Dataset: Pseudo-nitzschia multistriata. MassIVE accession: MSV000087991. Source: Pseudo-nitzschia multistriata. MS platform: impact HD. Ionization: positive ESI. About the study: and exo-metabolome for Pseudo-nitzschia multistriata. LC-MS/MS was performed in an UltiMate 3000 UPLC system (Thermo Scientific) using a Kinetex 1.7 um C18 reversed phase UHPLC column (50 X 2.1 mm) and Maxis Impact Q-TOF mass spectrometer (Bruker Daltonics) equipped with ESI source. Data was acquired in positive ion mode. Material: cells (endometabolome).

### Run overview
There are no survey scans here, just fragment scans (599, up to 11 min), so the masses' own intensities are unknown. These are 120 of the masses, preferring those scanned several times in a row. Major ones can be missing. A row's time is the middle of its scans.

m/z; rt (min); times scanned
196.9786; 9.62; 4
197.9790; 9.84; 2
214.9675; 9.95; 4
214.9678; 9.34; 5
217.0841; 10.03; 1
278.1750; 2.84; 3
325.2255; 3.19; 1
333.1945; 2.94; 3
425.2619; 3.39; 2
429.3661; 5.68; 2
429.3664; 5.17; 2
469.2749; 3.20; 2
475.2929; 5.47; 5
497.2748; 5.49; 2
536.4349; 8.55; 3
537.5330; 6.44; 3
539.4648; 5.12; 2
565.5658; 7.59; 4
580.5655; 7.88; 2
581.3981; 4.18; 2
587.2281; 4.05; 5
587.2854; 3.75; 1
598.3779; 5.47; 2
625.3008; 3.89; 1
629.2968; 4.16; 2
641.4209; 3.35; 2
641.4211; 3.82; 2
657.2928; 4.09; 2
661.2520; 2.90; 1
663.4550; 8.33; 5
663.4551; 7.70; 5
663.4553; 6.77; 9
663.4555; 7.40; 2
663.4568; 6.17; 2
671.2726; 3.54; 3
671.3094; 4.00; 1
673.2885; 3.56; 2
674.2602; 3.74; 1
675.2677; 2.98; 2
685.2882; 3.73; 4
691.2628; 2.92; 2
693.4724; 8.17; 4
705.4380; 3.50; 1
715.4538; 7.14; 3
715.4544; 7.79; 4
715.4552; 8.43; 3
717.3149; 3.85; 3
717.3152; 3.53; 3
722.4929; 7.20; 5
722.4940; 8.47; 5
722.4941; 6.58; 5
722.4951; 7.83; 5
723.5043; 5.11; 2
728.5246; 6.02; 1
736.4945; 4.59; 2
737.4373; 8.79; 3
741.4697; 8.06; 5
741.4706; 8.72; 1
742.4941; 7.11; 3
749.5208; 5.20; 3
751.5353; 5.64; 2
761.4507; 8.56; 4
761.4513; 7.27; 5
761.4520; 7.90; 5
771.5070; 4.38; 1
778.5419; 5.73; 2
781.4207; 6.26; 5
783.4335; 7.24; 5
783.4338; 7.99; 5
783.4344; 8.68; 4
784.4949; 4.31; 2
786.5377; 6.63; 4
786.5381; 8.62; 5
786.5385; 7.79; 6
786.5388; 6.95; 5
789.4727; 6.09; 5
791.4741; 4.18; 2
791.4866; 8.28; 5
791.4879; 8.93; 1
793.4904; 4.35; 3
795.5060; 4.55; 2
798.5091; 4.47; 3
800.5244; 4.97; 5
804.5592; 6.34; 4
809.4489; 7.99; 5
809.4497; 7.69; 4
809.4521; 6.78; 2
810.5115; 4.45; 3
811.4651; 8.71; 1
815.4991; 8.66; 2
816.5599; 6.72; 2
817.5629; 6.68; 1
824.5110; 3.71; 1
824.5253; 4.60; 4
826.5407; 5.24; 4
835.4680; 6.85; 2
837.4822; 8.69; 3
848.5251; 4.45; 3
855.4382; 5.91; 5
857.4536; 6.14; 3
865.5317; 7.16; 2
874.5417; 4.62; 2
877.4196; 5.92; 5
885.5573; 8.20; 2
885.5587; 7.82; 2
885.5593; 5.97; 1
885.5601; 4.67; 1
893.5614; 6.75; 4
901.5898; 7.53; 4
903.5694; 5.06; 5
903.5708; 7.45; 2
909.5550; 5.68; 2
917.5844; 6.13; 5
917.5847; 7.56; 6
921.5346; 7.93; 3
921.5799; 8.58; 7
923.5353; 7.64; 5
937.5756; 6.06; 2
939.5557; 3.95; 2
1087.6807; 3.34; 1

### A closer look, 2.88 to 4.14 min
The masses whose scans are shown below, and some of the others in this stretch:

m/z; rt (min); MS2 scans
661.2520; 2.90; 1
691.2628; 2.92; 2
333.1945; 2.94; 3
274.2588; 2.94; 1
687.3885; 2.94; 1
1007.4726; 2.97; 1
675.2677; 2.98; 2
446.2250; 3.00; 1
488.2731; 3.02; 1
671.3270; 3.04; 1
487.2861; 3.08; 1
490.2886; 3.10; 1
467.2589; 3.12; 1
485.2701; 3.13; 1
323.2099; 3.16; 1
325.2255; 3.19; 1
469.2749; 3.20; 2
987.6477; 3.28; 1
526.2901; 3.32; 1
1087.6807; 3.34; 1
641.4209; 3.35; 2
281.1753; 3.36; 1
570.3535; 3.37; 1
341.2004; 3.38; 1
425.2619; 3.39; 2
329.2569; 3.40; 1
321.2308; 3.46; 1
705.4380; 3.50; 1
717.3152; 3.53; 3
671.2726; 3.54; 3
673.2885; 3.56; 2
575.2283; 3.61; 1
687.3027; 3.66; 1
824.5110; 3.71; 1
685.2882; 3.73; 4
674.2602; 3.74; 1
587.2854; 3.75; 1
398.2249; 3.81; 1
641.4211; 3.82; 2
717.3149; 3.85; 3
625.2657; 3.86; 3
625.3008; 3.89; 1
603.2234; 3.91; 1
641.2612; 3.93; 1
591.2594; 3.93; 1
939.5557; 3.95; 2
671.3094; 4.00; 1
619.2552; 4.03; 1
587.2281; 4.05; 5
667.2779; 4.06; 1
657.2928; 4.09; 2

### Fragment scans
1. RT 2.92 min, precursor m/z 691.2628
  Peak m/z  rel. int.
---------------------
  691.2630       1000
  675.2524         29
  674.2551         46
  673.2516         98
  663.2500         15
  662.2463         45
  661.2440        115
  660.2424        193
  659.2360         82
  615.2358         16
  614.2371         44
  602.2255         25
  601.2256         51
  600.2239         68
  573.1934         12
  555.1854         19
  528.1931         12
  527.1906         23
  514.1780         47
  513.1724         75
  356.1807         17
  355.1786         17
Neutral losses: H2O to 673.2516, CH4O to 659.2360.

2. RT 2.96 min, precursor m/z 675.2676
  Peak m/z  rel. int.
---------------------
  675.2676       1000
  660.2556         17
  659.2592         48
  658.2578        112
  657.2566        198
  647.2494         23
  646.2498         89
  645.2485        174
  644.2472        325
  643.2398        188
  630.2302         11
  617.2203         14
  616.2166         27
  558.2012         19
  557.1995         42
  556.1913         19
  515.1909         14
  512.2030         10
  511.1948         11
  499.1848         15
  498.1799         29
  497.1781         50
Neutral losses: H2O to 657.2566, CH4O to 643.2398. Tentative formulas, best first: C33H41F2N4O7S+ 0.80; C35H39N4O10+ 0.20. The first would be C33H40F2N4O7S as [M+H]+. Under C33H41F2N4O7S+: peaks explained: 657.2566 C33H39F2N4O6S+, 643.2398 C32H37F2N4O6S+, 616.2166 C32H36F2NO7S+.

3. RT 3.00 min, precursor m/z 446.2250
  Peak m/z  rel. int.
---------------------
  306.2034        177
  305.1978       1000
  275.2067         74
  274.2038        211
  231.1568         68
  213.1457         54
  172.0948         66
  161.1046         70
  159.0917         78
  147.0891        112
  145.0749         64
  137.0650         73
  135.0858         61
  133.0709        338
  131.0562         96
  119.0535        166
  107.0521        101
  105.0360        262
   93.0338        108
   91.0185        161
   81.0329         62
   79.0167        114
By mass alone: 159.0917 C10H11N2+, 93.0338 C6H5O+.

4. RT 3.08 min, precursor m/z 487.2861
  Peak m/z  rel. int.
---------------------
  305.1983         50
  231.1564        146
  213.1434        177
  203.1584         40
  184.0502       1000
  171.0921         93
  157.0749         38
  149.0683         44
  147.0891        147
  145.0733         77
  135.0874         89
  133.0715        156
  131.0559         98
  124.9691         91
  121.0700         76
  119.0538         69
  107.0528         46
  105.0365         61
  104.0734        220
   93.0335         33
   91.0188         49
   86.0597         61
By mass alone: 171.0921 C11H11N2+, 86.0597 C4H8NO+.

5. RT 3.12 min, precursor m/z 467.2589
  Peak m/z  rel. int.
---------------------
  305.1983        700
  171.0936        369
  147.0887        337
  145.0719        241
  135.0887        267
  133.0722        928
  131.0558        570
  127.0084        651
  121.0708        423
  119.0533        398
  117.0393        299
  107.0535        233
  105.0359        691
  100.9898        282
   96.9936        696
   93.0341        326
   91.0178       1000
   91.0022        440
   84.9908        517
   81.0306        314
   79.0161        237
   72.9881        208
By mass alone: 93.0341 C6H5O+.

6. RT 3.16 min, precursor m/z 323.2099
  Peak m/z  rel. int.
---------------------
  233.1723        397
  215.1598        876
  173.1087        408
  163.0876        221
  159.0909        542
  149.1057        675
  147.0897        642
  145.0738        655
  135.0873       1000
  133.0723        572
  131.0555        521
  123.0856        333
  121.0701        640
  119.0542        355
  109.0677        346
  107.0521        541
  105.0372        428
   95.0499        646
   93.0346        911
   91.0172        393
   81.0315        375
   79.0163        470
Unknown.

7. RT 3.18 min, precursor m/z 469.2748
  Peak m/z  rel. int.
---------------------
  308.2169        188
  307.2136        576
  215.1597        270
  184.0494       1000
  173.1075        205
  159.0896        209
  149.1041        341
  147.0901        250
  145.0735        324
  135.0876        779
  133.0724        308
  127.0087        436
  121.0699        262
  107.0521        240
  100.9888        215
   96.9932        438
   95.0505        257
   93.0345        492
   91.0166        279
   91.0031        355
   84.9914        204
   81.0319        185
By mass alone: 173.1075 C11H13N2+.

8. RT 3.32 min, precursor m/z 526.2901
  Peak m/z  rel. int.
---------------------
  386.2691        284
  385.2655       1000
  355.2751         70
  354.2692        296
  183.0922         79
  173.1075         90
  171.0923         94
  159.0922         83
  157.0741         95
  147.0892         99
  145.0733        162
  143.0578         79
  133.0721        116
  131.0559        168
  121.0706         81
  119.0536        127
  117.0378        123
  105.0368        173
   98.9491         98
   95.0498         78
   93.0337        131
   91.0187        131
By mass alone: 173.1075 C11H13N2+, 171.0923 C11H11N2+, 159.0922 C10H11N2+, 93.0337 C6H5O+.

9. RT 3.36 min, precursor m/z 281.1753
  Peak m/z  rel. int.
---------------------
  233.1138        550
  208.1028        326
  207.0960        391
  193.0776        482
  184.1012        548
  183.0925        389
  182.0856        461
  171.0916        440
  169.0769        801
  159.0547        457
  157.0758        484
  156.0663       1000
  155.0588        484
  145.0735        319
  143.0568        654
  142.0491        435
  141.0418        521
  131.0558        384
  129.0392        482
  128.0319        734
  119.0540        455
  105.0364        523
By mass alone: 171.0916 C11H11N2+, 157.0758 C10H9N2+.

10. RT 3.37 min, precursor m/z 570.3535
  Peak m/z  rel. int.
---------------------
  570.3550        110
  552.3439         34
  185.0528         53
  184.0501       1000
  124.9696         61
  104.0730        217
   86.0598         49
Tentative formulas, best first: C28H54NNaO7P+ 0.58. The first would be C28H54NO7P as [M+Na]+.

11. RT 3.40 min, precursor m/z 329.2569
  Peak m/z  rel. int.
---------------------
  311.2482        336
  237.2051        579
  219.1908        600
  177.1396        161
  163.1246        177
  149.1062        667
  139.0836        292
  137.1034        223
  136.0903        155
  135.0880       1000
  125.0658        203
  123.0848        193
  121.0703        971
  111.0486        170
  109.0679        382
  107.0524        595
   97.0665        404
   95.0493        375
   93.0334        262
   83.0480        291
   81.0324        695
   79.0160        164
By mass alone: 95.0493 C6H7O+, 93.0334 C6H5O+.

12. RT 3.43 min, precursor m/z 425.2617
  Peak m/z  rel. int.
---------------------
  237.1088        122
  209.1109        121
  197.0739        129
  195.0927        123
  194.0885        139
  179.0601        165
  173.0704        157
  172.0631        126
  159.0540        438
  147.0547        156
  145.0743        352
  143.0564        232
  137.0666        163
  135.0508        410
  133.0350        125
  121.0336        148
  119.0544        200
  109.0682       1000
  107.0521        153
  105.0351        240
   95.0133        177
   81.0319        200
By mass alone: 95.0133 C5H3O2+.

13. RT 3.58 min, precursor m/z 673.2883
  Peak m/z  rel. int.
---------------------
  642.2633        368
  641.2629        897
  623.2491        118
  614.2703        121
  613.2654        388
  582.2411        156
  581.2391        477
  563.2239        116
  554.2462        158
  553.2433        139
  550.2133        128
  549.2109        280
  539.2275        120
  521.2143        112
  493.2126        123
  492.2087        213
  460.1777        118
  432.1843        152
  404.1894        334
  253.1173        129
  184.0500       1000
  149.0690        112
C36H41N4O9+; most likely C36H40N4O9 as [M+H]+. No structure assigned.
Peak assignments:
  184.0500: C10H6N3O+
  253.1173: C12H17N2O4+
  460.1777: C30H24N2O3+•
  492.2087: C34H26N3O+
  493.2126: C31H29N2O4+
  521.2143: C28H31N3O7+•
  549.2109: C31H33O9+
  581.2391: C33H33N4O6+ (C3H8O3 lost)
  613.2654: C34H37N4O7+ (C2H4O2 lost)
  623.2491: C35H35N4O7+

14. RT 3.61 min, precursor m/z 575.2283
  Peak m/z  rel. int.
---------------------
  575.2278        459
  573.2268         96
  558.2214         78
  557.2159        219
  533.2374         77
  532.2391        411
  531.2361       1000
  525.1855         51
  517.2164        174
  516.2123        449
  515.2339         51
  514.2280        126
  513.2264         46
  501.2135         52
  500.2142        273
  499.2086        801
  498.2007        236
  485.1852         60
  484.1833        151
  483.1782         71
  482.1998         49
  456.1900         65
Neutral losses: H2O to 557.2159, CO2 to 531.2361.

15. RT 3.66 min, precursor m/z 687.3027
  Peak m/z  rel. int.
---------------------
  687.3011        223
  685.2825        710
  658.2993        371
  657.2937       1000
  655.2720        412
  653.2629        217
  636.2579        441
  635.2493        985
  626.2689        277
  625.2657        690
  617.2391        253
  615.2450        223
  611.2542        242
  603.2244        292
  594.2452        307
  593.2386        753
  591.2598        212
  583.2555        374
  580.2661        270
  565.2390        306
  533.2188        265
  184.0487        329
Tentative composition C37H43N4O9+. This scan alone may not settle the call.
Peak assignments:
  184.0487: C7H8N2O4+•
  580.2661: C31H38N3O8+
  583.2555: C33H35N4O6+
  593.2386: C34H33N4O6+
  594.2452: C31H36N3O9+ (C6H7N lost)
  603.2244: C35H31N4O6+
  615.2450: C33H35N4O8+ (C4H8O lost)
  617.2391: C36H33N4O6+
  625.2657: C35H37N4O7+ (C2H6O2 lost)
  635.2493: C36H35N4O7+
  636.2579: C36H36N4O7+•
  657.2937: C36H41N4O8+ (CH2O lost)
  687.3011: C37H43N4O9+ precursor

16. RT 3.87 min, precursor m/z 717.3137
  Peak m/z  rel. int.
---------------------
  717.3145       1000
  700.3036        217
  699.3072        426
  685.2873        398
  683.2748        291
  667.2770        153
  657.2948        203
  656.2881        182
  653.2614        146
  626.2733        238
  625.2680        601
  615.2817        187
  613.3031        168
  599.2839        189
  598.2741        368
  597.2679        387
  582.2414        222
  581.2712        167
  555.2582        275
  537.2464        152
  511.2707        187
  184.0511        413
Neutral losses: CH4O to 685.2873, C6H10O5 to 555.2582.

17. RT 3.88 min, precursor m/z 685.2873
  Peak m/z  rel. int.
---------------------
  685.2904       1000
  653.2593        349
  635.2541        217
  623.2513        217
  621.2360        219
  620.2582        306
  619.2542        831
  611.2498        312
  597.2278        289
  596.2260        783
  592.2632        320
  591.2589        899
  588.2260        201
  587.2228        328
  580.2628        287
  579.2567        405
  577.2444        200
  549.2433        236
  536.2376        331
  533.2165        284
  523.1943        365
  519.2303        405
C37H41N4O9+; most likely C37H40N4O9 as [M+H]+. No structure assigned. This scan alone may not settle the call.
Peak assignments:
  519.2303: C36H29N3O+•
  523.1943: C27H29N3O8+•
  536.2376: C29H34N3O7+
  579.2567: C31H37N3O8+•
  588.2260: C36H32N2O6+•
  611.2498: C34H35N4O7+ (C3H6O2 lost)
  619.2542: C36H35N4O6+
  653.2593: C36H37N4O8+ (CH4O lost)
  685.2904: C37H41N4O9+ precursor

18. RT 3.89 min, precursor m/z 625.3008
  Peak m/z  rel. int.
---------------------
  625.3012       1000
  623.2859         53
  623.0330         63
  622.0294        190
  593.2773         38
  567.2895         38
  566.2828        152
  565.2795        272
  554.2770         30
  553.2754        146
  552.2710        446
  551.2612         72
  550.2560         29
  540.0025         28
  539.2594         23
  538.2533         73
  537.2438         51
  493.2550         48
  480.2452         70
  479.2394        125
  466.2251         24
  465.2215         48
Tentative composition C36H41N4O6+. This scan alone may not settle the call.

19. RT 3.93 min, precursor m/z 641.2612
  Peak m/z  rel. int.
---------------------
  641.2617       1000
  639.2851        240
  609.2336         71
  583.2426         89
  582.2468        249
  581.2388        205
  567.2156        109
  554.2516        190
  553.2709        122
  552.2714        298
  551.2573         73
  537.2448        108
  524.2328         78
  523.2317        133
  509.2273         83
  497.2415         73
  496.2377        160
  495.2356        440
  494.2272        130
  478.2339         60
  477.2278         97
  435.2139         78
Neutral losses: CH4O to 609.2336, C2H4O2 to 581.2388.

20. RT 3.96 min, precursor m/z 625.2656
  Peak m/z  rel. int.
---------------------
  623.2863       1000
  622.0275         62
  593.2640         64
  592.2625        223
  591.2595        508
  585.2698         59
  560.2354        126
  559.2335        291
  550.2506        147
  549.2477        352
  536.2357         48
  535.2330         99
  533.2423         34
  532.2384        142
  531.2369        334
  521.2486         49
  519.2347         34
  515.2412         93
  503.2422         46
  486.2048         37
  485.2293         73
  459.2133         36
Tentative composition C35H37N4O7+. This scan alone may not settle the call.

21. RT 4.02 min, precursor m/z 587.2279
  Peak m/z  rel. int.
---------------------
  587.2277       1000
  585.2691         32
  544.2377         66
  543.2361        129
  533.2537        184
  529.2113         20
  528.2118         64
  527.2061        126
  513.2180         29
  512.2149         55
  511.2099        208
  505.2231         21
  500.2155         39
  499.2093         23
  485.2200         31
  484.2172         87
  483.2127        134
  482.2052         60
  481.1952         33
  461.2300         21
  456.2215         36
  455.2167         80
Neutral losses: CO2 to 543.2361, C2H4O2 to 527.2061.

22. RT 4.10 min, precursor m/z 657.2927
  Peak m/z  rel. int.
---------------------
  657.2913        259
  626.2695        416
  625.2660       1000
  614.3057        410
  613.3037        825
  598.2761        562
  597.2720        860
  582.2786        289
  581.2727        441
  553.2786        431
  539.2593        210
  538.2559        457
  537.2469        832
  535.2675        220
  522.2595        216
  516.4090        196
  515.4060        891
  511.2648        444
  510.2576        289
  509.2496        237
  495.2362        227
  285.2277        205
Tentative composition C36H41N4O8+. This ion alone may not settle the call.

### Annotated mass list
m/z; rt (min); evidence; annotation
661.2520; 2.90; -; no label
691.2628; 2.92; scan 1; no label
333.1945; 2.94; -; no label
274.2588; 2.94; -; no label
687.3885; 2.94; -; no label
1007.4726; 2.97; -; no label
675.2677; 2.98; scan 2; no label
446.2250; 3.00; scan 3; no label
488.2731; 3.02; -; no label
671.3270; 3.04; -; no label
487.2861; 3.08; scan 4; no label
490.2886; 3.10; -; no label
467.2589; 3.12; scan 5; no label
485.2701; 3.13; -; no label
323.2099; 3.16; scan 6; no label
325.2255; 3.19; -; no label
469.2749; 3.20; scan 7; no label
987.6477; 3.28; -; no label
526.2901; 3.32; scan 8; no label
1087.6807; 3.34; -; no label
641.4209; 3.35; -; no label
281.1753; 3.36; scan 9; no label
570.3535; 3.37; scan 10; no label
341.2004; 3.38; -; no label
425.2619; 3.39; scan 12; no label
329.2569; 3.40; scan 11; no label
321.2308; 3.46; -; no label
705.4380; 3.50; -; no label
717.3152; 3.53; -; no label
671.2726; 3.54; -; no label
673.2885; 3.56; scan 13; probably C36H40N4O9 [M+H]+
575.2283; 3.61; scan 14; no label
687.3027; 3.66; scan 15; tentatively C37H43N4O9+
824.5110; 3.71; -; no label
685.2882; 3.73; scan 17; probably C37H40N4O9 [M+H]+
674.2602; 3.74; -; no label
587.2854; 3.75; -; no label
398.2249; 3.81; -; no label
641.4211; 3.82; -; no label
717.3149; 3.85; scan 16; no label
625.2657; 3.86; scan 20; tentatively C35H37N4O7+
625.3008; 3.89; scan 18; tentatively C36H41N4O6+
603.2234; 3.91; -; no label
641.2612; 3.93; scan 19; no label
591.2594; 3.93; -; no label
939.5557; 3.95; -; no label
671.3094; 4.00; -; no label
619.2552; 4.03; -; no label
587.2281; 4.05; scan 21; no label
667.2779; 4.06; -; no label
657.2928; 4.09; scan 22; tentatively C36H41N4O8+